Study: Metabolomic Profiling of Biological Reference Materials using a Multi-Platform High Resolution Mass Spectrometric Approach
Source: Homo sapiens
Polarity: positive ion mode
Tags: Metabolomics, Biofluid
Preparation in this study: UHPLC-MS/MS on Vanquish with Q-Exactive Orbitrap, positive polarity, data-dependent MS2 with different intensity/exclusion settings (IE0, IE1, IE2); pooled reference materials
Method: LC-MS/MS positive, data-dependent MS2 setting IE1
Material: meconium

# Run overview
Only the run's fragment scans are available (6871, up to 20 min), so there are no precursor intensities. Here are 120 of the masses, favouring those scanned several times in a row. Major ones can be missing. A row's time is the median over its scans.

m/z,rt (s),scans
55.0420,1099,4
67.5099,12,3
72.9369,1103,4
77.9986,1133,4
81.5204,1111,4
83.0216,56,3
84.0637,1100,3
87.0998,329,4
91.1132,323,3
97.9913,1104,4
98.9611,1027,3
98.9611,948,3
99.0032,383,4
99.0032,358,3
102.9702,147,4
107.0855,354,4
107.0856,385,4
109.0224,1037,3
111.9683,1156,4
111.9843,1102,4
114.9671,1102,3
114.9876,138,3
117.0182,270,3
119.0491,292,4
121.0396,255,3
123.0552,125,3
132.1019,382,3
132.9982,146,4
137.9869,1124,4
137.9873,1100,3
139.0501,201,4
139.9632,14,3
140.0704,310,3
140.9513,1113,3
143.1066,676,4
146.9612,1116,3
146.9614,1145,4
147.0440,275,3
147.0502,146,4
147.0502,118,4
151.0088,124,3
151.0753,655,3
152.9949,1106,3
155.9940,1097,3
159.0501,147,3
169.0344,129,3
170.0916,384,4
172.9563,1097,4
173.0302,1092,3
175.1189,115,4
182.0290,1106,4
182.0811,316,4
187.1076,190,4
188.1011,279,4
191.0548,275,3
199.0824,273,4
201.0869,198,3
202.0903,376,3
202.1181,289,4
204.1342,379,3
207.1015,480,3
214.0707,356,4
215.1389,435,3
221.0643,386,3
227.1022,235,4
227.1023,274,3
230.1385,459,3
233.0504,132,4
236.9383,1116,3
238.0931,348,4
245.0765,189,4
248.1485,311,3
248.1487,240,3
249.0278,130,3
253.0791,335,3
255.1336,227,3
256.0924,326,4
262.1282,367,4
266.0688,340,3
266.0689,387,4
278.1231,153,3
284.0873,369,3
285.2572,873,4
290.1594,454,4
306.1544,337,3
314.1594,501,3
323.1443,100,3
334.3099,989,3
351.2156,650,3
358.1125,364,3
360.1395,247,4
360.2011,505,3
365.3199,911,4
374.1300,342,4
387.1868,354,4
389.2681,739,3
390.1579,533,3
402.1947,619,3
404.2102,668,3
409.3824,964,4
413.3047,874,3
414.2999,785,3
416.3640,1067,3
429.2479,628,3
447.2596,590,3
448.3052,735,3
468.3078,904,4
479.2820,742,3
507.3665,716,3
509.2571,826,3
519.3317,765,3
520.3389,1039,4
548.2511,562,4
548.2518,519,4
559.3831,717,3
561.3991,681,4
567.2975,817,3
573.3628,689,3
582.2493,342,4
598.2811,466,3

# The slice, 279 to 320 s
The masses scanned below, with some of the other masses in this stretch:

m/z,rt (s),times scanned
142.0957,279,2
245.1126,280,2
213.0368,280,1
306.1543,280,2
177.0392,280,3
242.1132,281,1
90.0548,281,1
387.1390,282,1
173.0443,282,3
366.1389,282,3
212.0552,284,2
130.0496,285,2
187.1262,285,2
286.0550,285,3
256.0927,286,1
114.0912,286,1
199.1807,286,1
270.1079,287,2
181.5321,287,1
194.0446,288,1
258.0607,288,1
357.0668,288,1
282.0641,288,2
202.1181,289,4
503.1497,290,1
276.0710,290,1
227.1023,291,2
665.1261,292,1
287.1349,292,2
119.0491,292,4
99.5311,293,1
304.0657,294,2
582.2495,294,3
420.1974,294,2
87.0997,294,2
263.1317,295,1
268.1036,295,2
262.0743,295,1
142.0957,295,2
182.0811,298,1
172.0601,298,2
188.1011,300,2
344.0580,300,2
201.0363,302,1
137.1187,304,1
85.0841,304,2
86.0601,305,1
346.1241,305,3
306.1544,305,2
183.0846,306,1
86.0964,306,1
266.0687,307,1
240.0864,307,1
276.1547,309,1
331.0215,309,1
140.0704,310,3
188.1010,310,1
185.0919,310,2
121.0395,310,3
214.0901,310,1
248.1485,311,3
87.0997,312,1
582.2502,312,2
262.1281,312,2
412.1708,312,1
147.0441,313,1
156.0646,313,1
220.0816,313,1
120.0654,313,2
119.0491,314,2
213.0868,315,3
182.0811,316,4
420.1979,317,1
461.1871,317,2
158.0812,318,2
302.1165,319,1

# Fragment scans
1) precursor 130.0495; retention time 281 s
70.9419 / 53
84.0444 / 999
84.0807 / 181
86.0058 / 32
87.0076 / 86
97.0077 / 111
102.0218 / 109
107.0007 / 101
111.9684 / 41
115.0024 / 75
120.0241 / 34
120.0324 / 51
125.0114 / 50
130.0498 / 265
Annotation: Assigned ions: 87.0076 C3H3O3+, 84.0444 C4H6NO+. Ion formula C5H8NO3+; adduct and structure open. Class: Carboxylic acids and derivatives. Possibly formed in the source.

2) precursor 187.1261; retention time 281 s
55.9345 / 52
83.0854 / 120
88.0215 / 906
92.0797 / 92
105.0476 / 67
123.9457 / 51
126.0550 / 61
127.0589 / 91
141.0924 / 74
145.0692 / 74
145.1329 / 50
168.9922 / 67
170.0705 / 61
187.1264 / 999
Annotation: Tentatively 3-cyclohexyl-1,1-dimethylthiourea, CN(C)C(=S)NC1CCCCC1 (C9H18N2S, [M+H]+). A better scan would help confirm this.
Chance of each structure for C9H18N2S [M+H]+:
- 3-cyclohexyl-1,1-dimethylthiourea, CN(C)C(=S)NC1CCCCC1 (0.69)
- something else (0.31)

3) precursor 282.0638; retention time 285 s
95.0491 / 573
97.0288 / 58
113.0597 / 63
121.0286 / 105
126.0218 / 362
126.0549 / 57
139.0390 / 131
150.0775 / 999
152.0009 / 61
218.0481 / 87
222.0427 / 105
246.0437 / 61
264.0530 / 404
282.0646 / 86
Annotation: Mass differences fit H2O to 264.0530, C2H4O2 to 222.0427. Peaks explained: 264.0530 C9H14NO6S+, 139.0390 C7H7O3+, 126.0218 C2H8NO3S+, 95.0491 C6H7O+. Best ion formula, uncertain: C9H16NO7S+.

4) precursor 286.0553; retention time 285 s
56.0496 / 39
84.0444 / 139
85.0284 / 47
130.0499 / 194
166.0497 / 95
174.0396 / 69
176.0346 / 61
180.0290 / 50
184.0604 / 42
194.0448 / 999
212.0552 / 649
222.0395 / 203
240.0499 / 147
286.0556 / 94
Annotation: Fragments: 240.0499 C10H10NO6+, 222.0395 C10H8NO5+, 212.0552 C9H10NO5+, 194.0448 C9H8NO4+, 130.0499 C5H8NO3+, 84.0444 C4H6NO+. Ion formula C11H12NO8+; adduct and structure open. Class: Carboxylic acids and derivatives.
Chance of each structure:
- 2-(4-carboxy-2,6-dioxo-3H-pyridin-1-yl)pentanedioic acid, O=C(O)CCC(C(=O)O)N1C(=O)C=C(C(=O)O)CC1=O as [M+H]+ (0.08)
- O=C(O)CCC(C(=O)O)N1C(=O)CC(O)(CC(=O)O)C1=O as [M+H-H2O]+ (0.06)
- something else (0.86)

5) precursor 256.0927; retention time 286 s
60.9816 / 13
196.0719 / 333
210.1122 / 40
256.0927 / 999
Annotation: Mass differences fit C2H4O2 to 196.0719. Likely formula C10H13N3O5 ([M+H]+, ion C10H14N3O5+). A better scan would help confirm this.

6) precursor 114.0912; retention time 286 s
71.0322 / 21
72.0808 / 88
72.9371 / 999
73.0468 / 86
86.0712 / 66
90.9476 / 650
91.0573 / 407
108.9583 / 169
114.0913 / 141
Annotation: Ion formula C6H12NO+; adduct and structure open. This ion alone may not settle the call. Some main peaks are unassigned, so the spectrum may be mixed.

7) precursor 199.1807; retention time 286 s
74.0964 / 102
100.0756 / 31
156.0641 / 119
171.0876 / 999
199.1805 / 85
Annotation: Ion formula C11H23N2O+; adduct and structure open. A better scan would help confirm this. Some main peaks are unassigned, so the spectrum may be mixed.

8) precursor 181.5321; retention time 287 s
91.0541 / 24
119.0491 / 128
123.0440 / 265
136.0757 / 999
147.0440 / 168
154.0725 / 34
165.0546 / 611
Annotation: No confident formula. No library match.

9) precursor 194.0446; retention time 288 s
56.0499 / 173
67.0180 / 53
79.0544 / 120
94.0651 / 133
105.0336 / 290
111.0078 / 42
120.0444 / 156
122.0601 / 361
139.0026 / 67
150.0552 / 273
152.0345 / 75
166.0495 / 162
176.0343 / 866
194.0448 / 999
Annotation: Assigned ions: 176.0343 C9H6NO3+, 122.0601 C7H8NO+. Ion formula C9H8NO4+; adduct and structure open.

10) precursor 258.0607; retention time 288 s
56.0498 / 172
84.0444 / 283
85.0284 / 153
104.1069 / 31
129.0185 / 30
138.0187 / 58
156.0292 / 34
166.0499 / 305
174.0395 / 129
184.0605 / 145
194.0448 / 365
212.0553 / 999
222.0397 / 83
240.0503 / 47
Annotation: Peaks explained: 212.0553 C9H10NO5+, 194.0448 C9H8NO4+, 166.0499 C8H8NO3+, 85.0284 C4H5O2+, 84.0444 C4H6NO+, 56.0498 C3H6N+. Ion formula C10H12NO7+; adduct and structure open. Class: Carboxylic acids and derivatives.

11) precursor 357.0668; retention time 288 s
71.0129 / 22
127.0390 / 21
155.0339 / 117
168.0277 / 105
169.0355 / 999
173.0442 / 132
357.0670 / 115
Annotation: Low-mass fragments fit 155.0339 C7H7O4+. Ranked ion formulas (unconfirmed): C12H13N4O9+, score 0.09. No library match.

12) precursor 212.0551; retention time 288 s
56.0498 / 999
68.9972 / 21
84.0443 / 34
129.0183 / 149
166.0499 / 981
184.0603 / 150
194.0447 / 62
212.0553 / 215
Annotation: Fragment formulas: 184.0603 C8H10NO4+, 166.0499 C8H8NO3+, 129.0183 C5H5O4+, 56.0498 C3H6N+. Ion formula C9H10NO5+; adduct and structure open. Class: Carboxylic acids and derivatives.

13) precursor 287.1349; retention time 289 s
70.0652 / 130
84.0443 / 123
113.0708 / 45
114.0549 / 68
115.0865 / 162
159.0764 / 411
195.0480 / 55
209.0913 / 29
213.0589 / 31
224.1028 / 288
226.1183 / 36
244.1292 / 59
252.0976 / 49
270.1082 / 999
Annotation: Peaks explained: 270.1082 C11H16N3O5+, 159.0764 C6H11N2O3+. Likely formula C11H18N4O5 ([M+H]+, ion C11H19N4O5+). Class: Carboxylic acids and derivatives.
Chance of each structure for C11H18N4O5 [M+H]+:
- NC(=O)NCCCC(NC(=O)C1CCC(=O)N1)C(=O)O (in silico) (0.17)
- something else (0.83)

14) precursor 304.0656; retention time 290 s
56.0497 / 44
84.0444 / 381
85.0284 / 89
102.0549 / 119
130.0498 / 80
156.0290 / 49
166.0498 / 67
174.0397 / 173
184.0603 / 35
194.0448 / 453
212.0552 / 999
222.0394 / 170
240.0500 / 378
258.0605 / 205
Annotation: Fragment formulas: 240.0500 C10H10NO6+, 212.0552 C9H10NO5+, 194.0448 C9H8NO4+, 84.0444 C4H6NO+. Ion formula C11H14NO9+; adduct and structure open. Class: Carboxylic acids and derivatives.
Chance of each structure:
- O=C(O)CCC(C(=O)O)N1C(=O)CC(O)(CC(=O)O)C1=O as [M+H]+ (0.16)
- O=C(O)CCC(NC(=O)CC(O)(CC(=O)O)C(=O)O)C(=O)O as [M+H-H2O]+ (0.07)
- something else (0.77)

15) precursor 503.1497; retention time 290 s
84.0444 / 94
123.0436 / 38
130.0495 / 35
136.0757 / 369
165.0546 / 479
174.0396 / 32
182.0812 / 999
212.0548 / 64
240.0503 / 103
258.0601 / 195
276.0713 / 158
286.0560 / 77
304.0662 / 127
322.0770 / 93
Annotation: Assigned ions: 182.0812 C9H12NO3+, 165.0546 C9H9O3+. Best ion formula, uncertain: C20H27N2O13+.
Chance of each structure for C20H26N2O13 [M+H]+:
- O=C(O)CCC(NC(=O)C(O)C(O)C(O)C(O)C(=O)O)C(=O)NC(Cc1ccc(O)cc1)C(=O)O (in silico) (0.13)
- something else (0.87)

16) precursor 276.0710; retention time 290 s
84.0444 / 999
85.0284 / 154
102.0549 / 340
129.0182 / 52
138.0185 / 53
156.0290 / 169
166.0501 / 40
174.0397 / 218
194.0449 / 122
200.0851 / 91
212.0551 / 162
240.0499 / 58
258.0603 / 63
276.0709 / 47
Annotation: Fragment formulas: 102.0549 C4H8NO2+, 84.0444 C4H6NO+. Ion formula C10H14NO8+; adduct and structure open. Class: Carboxylic acids and derivatives.

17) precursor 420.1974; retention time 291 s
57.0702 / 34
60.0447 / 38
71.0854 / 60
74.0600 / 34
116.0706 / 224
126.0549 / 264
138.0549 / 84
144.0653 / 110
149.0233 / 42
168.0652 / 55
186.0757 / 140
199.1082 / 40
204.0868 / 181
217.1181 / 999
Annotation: Fragments: 217.1181 C9H17N2O4+, 126.0549 C6H8NO2+. Likely formula C17H29N3O9 ([M+H]+, ion C17H30N3O9+). Class: Organooxygen compounds.
Chance of each structure for C17H29N3O9 [M+H]+:
- CC(=O)NC1C(OC(C)C(N)C(=O)N2CCCC2C(=O)O)OC(CO)C(O)C1O (in silico) (0.20)
- something else (0.80)

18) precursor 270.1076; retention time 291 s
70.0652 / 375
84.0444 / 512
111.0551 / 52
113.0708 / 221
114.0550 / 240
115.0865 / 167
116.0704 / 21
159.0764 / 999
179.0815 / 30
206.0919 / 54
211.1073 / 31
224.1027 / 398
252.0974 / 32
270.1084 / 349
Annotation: Fragments: 159.0764 C6H11N2O3+, 84.0444 C4H6NO+. Ion formula C11H16N3O5+; adduct and structure open. Class: Carboxylic acids and derivatives.

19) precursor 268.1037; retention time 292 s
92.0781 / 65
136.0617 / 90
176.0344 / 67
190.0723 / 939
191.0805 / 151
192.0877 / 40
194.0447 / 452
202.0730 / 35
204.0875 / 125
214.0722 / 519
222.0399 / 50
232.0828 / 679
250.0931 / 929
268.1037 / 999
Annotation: Fragments: 250.0931 C10H12N5O3+, 232.0828 C10H10N5O2+, 214.0722 C10H8N5O+, 190.0723 C8H8N5O+. Likely formula C10H13N5O4 ([M+H]+, ion C10H14N5O4+).
Chance of each structure for C10H13N5O4 [M+H]+:
- Formycin-A, Nc1ncnc2c(C3OC(CO)C(O)C3O)n[nH]c12 (0.33)
- 2-(6-amino-3H-purin-2-yl)-5-(hydroxymethyl)oxolane-3,4-diol, Nc1nc(C2OC(CO)C(O)C2O)[nH]c2ncnc1-2 (0.18)
- 2-(6-amino-7H-purin-2-yl)-5-(hydroxymethyl)oxolane-2,3-diol, Nc1nc(C2(O)OC(CO)CC2O)nc2nc[nH]c12 (0.03)
- 2-(6-amino-7H-purin-2-yl)oxane-3,4,5-triol, Nc1nc(C2OCC(O)C(O)C2O)nc2nc[nH]c12 (0.03)
- something else (0.43)

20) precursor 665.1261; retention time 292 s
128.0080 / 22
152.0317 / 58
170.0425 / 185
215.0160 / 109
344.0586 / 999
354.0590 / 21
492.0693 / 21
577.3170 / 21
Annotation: Assigned product ions: 344.0586 C11H15NNaO10+, 215.0160 C6H8NaO7+, 170.0425 C5H9NNaO4+, 152.0317 C5H7NNaO3+. Best ion formula, uncertain: C22H30N2NaO20+. Class: Carboxylic acids and derivatives.

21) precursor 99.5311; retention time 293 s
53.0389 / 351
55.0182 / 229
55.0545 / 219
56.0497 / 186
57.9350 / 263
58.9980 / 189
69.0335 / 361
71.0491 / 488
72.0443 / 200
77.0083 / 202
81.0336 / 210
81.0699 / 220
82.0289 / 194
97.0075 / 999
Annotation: No confident formula. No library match.

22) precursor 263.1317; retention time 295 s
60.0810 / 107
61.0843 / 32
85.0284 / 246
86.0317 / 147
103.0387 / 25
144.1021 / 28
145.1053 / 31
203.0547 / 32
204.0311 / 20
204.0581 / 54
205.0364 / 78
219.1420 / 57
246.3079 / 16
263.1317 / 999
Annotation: Mass differences fit CO2 to 219.1420, C3H9N to 204.0581. Tentatively the lipid CAR 4:1;O2 (C11H19NO6, [M+H]+). The selected precursor is its M+1 isotope peak.

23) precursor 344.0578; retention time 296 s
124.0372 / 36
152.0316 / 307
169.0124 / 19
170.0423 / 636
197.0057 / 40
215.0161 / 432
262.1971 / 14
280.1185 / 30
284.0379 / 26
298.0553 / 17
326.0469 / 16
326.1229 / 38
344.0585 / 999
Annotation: Assigned ions: 215.0161 C6H8NaO7+, 170.0423 C5H9NNaO4+, 152.0316 C5H7NNaO3+. Likely formula C11H15NO10 ([M+Na]+, ion C11H15NNaO10+). Class: Carboxylic acids and derivatives.
Chance of each structure for C11H15NO10 [M+Na]+:
- O=C(O)CCC(NC(=O)CC(O)(CC(=O)O)C(=O)O)C(=O)O (0.16)
- O=C(O)CCC(NC(=O)C(O)(CC(=O)O)CC(=O)O)C(=O)O (0.05)
- NC(CCC(=O)OC(CC(=O)O)(CC(=O)O)C(=O)O)C(=O)O (0.05)
- NC(CCC(=O)O)C(=O)OC(CC(=O)O)(CC(=O)O)C(=O)O (0.04)
- something else (0.70)

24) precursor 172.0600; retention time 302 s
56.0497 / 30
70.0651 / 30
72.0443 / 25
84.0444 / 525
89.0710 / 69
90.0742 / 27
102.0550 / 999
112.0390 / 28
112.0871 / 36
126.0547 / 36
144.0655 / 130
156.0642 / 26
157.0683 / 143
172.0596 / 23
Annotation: Assigned product ions: 144.0655 C6H10NO3+, 102.0550 C4H8NO2+, 84.0444 C4H6NO+. Ion formula C7H10NO4+; adduct and structure open. Class: Carboxylic acids and derivatives.

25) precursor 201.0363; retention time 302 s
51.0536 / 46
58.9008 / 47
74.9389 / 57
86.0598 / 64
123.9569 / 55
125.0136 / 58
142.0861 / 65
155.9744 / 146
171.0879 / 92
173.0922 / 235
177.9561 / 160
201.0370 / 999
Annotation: No confident formula. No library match.

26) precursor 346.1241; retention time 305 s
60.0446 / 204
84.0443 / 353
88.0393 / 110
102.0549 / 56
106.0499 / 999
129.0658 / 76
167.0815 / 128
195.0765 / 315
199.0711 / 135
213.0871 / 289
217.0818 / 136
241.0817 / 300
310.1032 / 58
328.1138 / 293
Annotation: Assigned product ions: 106.0499 C3H8NO3+, 84.0443 C4H6NO+. Ion formula C13H20N3O8+; adduct and structure open.
Chance of each structure:
- Glu-Glu-Ser, NC(CCC(=O)O)C(=O)NC(CCC(=O)O)C(=O)NC(CO)C(=O)O as [M+H-H2O]+ (0.16)
- O=C(O)CCC(NC(=O)C1CCC(=O)N1)C(=O)NC(CO)C(=O)O as [M+H]+ (in silico) (0.05)
- something else (0.79)

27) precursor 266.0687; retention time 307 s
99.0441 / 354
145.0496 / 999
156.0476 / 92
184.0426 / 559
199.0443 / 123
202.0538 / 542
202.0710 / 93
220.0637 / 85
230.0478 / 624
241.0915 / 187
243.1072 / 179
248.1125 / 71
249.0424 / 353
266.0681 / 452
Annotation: Fragments: 230.0478 C9H12NO4S+, 202.0538 C8H12NO3S+, 184.0426 C8H10NO2S+, 145.0496 C6H9O4+. Best ion formula, uncertain: C9H16NO6S+.

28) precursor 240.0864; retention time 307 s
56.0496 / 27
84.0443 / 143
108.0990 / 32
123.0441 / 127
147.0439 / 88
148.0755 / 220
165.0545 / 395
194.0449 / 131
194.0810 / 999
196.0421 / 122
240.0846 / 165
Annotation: Assigned product ions: 194.0810 C10H12NO3+, 165.0545 C9H9O3+. Likely formula C11H13NO5 ([M+H]+, ion C11H14NO5+). Class: Carboxylic acids and derivatives.
Chance of each structure for C11H13NO5 [M+H]+:
- 2-(carboxymethylamino)-3-(4-hydroxyphenyl)propanoic acid, O=C(O)CNC(Cc1ccc(O)cc1)C(=O)O (0.21)
- something else (0.79)

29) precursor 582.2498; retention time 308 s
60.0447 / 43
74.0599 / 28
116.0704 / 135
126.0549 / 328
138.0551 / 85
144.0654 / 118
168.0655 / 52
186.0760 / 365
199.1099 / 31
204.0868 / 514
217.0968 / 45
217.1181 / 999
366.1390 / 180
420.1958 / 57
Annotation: Assigned product ions: 217.1181 C9H17N2O4+, 204.0868 C8H14NO5+. Likely formula C23H39N3O14 ([M+H]+, ion C23H40N3O14+). Class: Organooxygen compounds.
Chance of each structure for C23H39N3O14 [M+H]+:
- CC(=O)NC1C(OC(C)C(N)C(=O)N2CCCC2C(=O)O)OC(CO)C(O)C1OC1OC(CO)C(O)C(O)C1O (in silico) (0.16)
- something else (0.84)

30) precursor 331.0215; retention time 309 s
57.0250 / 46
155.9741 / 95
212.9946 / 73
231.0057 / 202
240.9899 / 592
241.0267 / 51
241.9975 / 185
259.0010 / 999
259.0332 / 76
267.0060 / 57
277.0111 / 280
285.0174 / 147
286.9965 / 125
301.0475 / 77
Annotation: Mass differences fit CH2O2 to 285.0174. Ranked ion formulas (unconfirmed): C9H14N2NaO6P2+, score 0.16. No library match.

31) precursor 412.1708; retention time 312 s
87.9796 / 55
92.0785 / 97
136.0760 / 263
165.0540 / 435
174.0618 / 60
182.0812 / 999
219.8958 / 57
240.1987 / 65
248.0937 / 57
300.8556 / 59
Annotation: Fragments: 182.0812 C9H12NO3+, 165.0540 C9H9O3+. Likely formula C18H25N3O8 ([M+H]+, ion C18H26N3O8+).
Chance of each structure for C18H25N3O8 [M+H]+:
- Glu-Thr-Tyr, CC(O)C(NC(=O)C(N)CCC(=O)O)C(=O)NC(Cc1ccc(O)cc1)C(=O)O (0.10)
- something else (0.90)

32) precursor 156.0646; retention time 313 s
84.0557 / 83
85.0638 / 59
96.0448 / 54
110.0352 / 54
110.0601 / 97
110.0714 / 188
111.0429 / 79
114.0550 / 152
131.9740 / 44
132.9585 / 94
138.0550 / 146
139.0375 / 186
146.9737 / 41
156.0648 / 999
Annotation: Mass differences fit NH3 to 139.0375, H2O to 138.0550, C2H2O to 114.0550, CH2O2 to 110.0601. Low-mass fragments fit 138.0550 C7H8NO2+, 114.0550 C5H8NO2+, 110.0714 C5H8N3+, 110.0601 C6H8NO+, 84.0557 C3H6N3+. Possible markers: 110.0714 (histidine immonium). No confident formula. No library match.

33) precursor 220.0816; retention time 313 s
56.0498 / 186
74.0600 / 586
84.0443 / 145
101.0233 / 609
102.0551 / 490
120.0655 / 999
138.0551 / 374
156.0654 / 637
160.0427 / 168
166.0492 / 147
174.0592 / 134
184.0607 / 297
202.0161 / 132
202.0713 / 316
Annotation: Peaks explained: 156.0654 C7H10NO3+, 120.0655 C4H10NO3+. Likely formula C8H13NO6 ([M+H]+, ion C8H14NO6+).
Chance of each structure for C8H13NO6 [M+H]+:
- 2-(3-carboxypropanoylamino)-3-hydroxybutanoic acid, CC(O)C(NC(=O)CCC(=O)O)C(=O)O (in silico) (0.14)
- 2-(3-carboxypropanoylamino)-4-hydroxybutanoic acid, O=C(O)CCC(=O)NC(CCO)C(=O)O (in silico) (0.04)
- O-succinyl-homoserine, NC(CCOC(=O)CCC(=O)O)C(=O)O (0.03)
- something else (0.79)

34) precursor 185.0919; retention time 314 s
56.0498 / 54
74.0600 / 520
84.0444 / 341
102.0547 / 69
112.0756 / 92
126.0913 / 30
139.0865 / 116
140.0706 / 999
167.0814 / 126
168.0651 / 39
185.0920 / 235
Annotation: Ion formula C8H13N2O3+; adduct and structure open. Class: Carboxylic acids and derivatives. Possibly formed in the source.

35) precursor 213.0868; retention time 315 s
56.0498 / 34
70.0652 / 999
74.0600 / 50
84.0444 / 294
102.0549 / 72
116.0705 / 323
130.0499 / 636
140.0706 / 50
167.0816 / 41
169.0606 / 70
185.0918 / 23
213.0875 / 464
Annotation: Assigned product ions: 130.0499 C5H8NO3+, 116.0705 C5H10NO2+, 70.0652 C4H8N+. Ion formula C9H13N2O4+; adduct and structure open. Class: Carboxylic acids and derivatives.

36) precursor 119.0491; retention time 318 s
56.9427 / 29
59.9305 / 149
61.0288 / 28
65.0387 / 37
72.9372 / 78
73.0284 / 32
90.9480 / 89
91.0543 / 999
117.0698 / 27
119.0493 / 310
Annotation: Ion formula C8H7O+; adduct and structure open. Possibly formed in the source.

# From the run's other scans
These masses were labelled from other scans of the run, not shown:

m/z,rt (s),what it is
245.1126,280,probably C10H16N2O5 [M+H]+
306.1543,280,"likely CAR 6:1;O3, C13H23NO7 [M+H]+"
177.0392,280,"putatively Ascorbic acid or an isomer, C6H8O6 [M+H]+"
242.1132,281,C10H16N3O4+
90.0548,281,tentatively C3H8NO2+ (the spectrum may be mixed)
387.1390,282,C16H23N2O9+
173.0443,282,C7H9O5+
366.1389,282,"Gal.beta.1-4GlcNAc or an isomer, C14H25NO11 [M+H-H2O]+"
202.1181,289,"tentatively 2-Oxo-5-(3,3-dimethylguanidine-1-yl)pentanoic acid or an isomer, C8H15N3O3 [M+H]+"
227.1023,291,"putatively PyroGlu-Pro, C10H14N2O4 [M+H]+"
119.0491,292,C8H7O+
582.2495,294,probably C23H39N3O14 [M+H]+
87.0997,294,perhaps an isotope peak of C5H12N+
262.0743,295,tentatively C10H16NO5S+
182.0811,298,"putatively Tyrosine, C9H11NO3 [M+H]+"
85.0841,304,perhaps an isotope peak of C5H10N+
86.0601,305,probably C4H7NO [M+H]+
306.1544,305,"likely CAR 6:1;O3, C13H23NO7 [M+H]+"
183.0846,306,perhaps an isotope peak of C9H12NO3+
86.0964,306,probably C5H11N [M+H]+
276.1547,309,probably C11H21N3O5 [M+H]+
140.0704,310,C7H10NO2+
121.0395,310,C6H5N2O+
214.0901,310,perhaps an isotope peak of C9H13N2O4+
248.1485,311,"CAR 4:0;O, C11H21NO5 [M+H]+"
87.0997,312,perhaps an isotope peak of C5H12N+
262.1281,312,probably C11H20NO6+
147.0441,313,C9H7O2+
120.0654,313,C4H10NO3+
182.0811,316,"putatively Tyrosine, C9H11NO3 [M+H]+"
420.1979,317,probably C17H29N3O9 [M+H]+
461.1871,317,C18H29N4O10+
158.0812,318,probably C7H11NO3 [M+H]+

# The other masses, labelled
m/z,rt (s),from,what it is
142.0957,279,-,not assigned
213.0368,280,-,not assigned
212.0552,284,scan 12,C9H10NO5+
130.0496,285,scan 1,C5H8NO3+
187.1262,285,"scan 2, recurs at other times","tentatively 3-cyclohexyl-1,1-dimethylthiourea, C9H18N2S [M+H]+ (perhaps background, or a peak's tail)"
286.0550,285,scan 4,C11H12NO8+
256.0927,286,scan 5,probably C10H13N3O5 [M+H]+
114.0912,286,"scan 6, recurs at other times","probably C6H12NO+ (the spectrum may be mixed) (perhaps background, or a peak's tail)"
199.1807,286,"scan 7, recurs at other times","probably C11H23N2O+ (the spectrum may be mixed) (perhaps background, or a peak's tail)"
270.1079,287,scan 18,C11H16N3O5+
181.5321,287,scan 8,not assigned
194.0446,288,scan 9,C9H8NO4+
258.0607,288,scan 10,C10H12NO7+
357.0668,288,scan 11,not assigned
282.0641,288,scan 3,tentatively C9H16NO7S+
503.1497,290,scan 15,tentatively C20H27N2O13+
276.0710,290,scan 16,C10H14NO8+
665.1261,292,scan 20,tentatively C22H30N2NaO20+
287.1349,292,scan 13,probably C11H18N4O5 [M+H]+
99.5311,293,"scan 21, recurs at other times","not assigned (perhaps background, or a peak's tail)"
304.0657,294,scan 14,C11H14NO9+
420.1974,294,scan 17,probably C17H29N3O9 [M+H]+
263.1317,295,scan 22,perhaps an isotope peak of C11H20NO6+
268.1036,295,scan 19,probably C10H13N5O4 [M+H]+
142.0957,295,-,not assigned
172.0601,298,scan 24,C7H10NO4+
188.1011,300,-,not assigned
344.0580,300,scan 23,probably C11H15NO10 [M+Na]+
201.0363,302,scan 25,not assigned
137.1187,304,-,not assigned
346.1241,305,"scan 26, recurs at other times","C13H20N3O8+ (perhaps background, or a peak's tail)"
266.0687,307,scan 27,tentatively C9H16NO6S+
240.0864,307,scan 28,probably C11H13NO5 [M+H]+
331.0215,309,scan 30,not assigned
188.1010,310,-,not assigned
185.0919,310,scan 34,C8H13N2O3+
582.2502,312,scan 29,probably C23H39N3O14 [M+H]+
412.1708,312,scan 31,probably C18H25N3O8 [M+H]+
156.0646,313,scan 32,not assigned
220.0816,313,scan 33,probably C8H13NO6 [M+H]+
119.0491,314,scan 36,C8H7O+
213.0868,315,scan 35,C9H13N2O4+
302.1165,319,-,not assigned